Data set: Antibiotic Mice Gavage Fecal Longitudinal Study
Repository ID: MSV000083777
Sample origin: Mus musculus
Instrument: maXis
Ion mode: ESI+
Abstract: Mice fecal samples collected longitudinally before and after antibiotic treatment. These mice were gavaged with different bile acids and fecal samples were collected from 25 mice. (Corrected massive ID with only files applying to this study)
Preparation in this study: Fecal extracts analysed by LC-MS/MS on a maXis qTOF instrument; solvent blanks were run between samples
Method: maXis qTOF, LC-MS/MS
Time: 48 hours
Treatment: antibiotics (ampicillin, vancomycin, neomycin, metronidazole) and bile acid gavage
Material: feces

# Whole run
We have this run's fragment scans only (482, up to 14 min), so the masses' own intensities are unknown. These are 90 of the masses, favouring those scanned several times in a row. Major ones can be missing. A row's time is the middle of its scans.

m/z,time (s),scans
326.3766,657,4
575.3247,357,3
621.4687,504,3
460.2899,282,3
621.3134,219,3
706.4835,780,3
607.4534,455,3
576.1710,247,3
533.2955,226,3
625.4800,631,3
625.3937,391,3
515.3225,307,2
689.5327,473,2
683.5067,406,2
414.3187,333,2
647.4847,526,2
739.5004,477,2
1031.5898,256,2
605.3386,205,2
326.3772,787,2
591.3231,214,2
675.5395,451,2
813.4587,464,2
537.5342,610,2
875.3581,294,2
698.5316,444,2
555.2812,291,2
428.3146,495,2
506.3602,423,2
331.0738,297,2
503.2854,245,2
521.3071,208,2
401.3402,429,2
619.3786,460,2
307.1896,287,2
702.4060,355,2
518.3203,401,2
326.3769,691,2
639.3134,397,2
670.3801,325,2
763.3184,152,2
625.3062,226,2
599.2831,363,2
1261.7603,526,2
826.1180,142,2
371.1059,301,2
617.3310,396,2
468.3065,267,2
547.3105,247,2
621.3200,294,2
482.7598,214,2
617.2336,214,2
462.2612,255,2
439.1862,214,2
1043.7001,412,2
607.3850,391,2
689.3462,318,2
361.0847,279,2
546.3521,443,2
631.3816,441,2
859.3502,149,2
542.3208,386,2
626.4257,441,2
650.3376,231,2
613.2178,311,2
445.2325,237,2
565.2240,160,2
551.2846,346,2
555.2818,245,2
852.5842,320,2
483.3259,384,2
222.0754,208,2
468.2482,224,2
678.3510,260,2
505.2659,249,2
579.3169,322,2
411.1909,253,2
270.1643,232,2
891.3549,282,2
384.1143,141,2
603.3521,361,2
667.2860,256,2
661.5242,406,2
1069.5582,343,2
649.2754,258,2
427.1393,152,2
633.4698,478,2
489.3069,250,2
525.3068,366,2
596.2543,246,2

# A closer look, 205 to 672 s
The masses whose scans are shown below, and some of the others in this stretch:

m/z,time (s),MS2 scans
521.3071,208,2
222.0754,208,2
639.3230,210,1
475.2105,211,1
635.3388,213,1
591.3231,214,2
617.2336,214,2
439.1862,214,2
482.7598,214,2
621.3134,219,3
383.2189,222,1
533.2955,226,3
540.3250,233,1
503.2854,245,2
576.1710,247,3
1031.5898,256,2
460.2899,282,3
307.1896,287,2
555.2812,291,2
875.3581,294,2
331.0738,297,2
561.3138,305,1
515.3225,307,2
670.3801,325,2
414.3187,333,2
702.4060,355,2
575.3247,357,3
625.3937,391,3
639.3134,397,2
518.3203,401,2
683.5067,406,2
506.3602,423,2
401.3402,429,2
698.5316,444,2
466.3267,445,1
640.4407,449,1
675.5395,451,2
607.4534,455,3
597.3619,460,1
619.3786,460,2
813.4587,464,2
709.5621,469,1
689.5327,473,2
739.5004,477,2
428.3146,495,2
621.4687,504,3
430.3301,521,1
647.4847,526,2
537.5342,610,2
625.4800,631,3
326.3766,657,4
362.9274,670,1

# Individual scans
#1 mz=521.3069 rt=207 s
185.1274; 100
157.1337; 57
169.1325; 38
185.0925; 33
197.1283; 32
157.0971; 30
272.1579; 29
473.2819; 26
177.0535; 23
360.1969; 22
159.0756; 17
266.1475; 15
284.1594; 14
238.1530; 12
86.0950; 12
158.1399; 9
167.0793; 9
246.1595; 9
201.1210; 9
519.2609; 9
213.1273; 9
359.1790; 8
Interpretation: Fragments with one fitting formula: 159.0756 C6H11N2O3+, 157.1337 C8H17N2O+, 157.0971 C7H13N2O2+.

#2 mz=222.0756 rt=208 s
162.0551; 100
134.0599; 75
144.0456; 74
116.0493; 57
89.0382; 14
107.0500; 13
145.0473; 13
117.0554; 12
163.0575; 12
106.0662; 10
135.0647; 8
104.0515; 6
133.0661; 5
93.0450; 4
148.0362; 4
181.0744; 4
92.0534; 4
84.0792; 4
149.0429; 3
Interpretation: Best ion formula, uncertain: C11H12NO4+. A better scan would help confirm this. Estimated probability 0.78.
Peaks:
89.0382 = C7H5+
107.0500 = C7H7O+
116.0493 = C8H6N+
134.0599 = C8H8NO+
162.0551 = C9H8NO2+

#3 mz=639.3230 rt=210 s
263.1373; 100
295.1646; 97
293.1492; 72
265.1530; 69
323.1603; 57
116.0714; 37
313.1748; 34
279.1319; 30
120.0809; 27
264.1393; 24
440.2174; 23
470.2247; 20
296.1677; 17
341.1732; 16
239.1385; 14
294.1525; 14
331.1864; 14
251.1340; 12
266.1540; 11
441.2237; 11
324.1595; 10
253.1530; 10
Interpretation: Best ion formula, uncertain: C30H47N4O11+. Estimated probability 0.64.
Structure candidates for C30H46N4O11 [M+H]+, most likely first:
0.14 CC(C)CC(NC(=O)C(NCC(=O)C(O)C(O)C(O)CO)C(C)O)C(=O)NC(Cc1ccccc1)C(=O)N1CCCC1C(=O)O (in silico)
0.86 not listed
Peaks:
116.0714 = C5H10NO2+
120.0809 = C8H10N+
239.1385 = C12H19N2O3+
251.1340 = C8H19N4O5+
293.1492 = C15H21N2O4+
295.1646 = C15H23N2O4+
313.1748 = C15H25N2O5+
323.1603 = C16H23N2O5+
324.1595 = C20H22NO3+
331.1864 = C15H27N2O6+
440.2174 = C26H32O6+•
470.2247 = C22H34N2O9+•

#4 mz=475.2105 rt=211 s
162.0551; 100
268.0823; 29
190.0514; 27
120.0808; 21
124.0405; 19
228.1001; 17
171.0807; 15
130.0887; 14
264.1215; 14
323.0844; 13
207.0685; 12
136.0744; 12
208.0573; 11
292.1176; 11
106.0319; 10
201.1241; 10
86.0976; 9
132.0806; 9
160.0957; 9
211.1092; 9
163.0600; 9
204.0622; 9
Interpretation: Fragments with one fitting formula: 132.0806 C9H10N+, 120.0808 C8H10N+. Possible markers: 120.0808 (phenylalanine immonium).

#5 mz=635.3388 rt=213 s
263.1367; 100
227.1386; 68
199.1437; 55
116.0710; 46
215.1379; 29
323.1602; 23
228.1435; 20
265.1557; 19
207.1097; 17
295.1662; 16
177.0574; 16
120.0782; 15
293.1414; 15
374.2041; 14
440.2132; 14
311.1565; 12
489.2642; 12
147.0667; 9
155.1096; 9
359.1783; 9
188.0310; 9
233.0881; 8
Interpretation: Fragments with one fitting formula: 147.0667 C7H7N4+, 116.0710 C5H10NO2+.

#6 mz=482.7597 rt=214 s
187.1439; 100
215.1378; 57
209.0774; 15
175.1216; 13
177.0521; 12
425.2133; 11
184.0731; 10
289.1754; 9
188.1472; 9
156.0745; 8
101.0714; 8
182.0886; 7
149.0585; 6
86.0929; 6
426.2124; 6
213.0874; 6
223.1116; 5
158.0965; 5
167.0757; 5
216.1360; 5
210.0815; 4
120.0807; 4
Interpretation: Fragments with one fitting formula: 158.0965 C11H12N+, 101.0714 C4H9N2O+.

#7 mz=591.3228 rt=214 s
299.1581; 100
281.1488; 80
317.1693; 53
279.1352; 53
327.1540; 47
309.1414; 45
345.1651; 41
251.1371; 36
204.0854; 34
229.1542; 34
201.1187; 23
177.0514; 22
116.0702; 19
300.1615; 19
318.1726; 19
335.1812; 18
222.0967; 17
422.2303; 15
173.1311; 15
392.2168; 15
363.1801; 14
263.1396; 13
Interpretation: Likely formula C26H46N4O11 ([M+H]+, ion C26H47N4O11+). Estimated probability 0.73.
Peaks:
116.0702 = C5H10NO2+
222.0967 = C8H16NO6+
229.1542 = C11H21N2O3+
263.1396 = C14H19N2O3+
279.1352 = C17H17N3O+•
281.1488 = C14H21N2O4+
317.1693 = C14H25N2O6+
327.1540 = C15H23N2O6+
335.1812 = C14H27N2O7+
345.1651 = C15H25N2O7+
422.2303 = C23H34O7+•

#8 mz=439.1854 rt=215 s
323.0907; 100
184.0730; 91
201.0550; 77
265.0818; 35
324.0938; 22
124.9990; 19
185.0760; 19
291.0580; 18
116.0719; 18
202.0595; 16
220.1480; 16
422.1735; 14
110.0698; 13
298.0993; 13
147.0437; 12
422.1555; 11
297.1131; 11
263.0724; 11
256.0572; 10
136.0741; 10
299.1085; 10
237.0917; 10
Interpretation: No confident match or formula.

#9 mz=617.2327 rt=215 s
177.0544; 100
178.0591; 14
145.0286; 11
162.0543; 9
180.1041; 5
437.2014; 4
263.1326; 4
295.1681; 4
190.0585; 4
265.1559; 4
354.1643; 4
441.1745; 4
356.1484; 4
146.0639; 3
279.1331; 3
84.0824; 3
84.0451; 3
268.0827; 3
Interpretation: Best ion formula, uncertain: C30H37N2O12+. Estimated probability 0.57.
Peaks:
145.0286 = C9H5O2+
162.0543 = C9H8NO2+
177.0544 = C10H9O3+

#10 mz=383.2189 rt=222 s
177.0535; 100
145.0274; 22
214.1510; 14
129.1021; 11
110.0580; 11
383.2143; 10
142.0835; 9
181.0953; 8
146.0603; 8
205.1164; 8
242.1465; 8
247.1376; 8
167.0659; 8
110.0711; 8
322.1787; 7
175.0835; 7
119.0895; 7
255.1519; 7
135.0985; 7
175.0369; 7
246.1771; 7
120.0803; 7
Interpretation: Fragments with one fitting formula: 129.1021 C6H13N2O+, 120.0803 C8H10N+, 110.0711 C5H8N3+.

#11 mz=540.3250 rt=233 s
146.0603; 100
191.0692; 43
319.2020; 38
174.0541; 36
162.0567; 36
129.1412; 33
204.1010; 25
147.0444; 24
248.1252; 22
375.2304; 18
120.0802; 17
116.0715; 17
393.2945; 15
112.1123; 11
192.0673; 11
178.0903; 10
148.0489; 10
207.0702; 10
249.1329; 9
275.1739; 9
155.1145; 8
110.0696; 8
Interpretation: Best ion formula, uncertain: C30H43N4O5+. What was isolated is the M+1 isotope of that ion. Estimated probability 0.71.

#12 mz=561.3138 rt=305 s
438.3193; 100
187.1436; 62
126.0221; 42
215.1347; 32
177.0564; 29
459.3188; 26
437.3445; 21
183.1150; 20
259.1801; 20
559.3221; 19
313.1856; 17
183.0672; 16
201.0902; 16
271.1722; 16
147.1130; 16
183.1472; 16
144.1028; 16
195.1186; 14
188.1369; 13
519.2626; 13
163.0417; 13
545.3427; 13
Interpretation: Fragments with one fitting formula: 147.1130 C6H15N2O2+.

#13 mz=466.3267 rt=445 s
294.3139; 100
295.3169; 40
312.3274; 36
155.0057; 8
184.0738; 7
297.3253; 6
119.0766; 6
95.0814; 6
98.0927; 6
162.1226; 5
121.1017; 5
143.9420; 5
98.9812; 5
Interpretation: The ion is C23H49NO6P+. A better scan would help confirm this.

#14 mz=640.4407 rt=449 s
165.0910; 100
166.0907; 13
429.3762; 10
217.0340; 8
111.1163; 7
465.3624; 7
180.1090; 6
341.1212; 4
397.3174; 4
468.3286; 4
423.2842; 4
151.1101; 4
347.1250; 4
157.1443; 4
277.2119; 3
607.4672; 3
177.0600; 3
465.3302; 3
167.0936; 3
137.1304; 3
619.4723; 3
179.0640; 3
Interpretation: Best ion formula, uncertain: C35H62NO9+. Estimated probability 0.65.
Peaks:
111.1163 = C8H15+
165.0910 = C10H13O2+
217.0340 = C8H9O7+

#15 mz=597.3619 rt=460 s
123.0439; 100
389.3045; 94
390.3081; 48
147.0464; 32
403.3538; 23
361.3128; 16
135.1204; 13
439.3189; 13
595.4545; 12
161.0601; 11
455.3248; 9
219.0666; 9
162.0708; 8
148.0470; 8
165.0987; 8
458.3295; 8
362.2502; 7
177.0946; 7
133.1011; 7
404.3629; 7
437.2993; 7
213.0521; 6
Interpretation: Fragments with one fitting formula: 133.1011 C10H13+, 123.0439 C7H7O2+.

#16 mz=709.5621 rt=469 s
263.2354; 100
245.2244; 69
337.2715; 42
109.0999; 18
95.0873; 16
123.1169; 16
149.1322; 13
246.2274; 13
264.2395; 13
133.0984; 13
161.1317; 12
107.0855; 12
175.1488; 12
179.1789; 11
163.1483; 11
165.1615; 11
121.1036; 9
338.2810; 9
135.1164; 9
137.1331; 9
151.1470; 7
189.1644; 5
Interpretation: Fragments with one fitting formula: 163.1483 C12H19+, 161.1317 C12H17+, 149.1322 C11H17+, 135.1164 C10H15+, 123.1169 C9H15+, 107.0855 C8H11+.

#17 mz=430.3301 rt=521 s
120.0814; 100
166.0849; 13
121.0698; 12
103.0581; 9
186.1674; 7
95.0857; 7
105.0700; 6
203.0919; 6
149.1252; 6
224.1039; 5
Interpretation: Likely formula C27H43NO3 ([M+H]+, ion C27H44NO3+). Estimated probability 0.88. Likely class: Carboxylic acids and derivatives. A better scan would help confirm this.
Peaks:
95.0857 = C7H11+
105.0700 = C8H9+
120.0814 = C8H10N+

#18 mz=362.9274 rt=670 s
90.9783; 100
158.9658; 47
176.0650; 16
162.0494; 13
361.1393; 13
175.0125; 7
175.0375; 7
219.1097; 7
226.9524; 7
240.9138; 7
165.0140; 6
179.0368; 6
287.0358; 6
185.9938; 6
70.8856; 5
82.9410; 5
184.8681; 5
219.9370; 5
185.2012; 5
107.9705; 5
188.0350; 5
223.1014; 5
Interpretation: Likely salt cluster ion. Estimated probability 0.97.

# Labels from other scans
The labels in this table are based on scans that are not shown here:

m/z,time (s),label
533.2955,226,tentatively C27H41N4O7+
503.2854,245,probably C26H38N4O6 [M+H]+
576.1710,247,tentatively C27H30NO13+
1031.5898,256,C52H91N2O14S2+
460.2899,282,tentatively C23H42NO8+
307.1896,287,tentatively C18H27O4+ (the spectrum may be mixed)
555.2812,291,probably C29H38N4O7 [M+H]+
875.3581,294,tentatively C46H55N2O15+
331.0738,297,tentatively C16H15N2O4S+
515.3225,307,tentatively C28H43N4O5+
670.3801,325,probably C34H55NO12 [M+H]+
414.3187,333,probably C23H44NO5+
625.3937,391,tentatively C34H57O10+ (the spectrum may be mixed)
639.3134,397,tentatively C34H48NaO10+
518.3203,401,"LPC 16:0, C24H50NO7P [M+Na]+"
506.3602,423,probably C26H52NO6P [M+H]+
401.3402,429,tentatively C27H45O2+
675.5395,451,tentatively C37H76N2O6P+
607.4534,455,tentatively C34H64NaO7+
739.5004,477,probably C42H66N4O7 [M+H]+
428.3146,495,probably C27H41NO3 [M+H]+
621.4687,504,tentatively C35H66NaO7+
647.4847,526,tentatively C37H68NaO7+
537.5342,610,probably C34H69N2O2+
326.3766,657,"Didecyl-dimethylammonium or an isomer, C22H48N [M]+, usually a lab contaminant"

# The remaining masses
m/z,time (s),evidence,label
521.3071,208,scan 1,unknown
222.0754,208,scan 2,tentatively C11H12NO4+
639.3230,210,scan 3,tentatively C30H47N4O11+
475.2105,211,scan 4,unknown
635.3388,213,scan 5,unknown
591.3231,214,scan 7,probably C26H46N4O11 [M+H]+
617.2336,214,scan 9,tentatively C30H37N2O12+
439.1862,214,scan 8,unknown
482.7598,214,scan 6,unknown
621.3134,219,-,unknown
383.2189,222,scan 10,unknown
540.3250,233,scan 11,perhaps an isotope peak of C30H43N4O5+
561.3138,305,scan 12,unknown
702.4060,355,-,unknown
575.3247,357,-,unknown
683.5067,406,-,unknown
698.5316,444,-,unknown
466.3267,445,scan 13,probably C23H49NO6P+
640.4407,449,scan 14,tentatively C35H62NO9+
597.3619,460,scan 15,unknown
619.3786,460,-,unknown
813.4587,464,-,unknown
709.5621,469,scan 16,unknown
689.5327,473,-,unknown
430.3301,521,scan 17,probably C27H43NO3 [M+H]+
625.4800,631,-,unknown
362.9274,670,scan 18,probably a salt cluster ion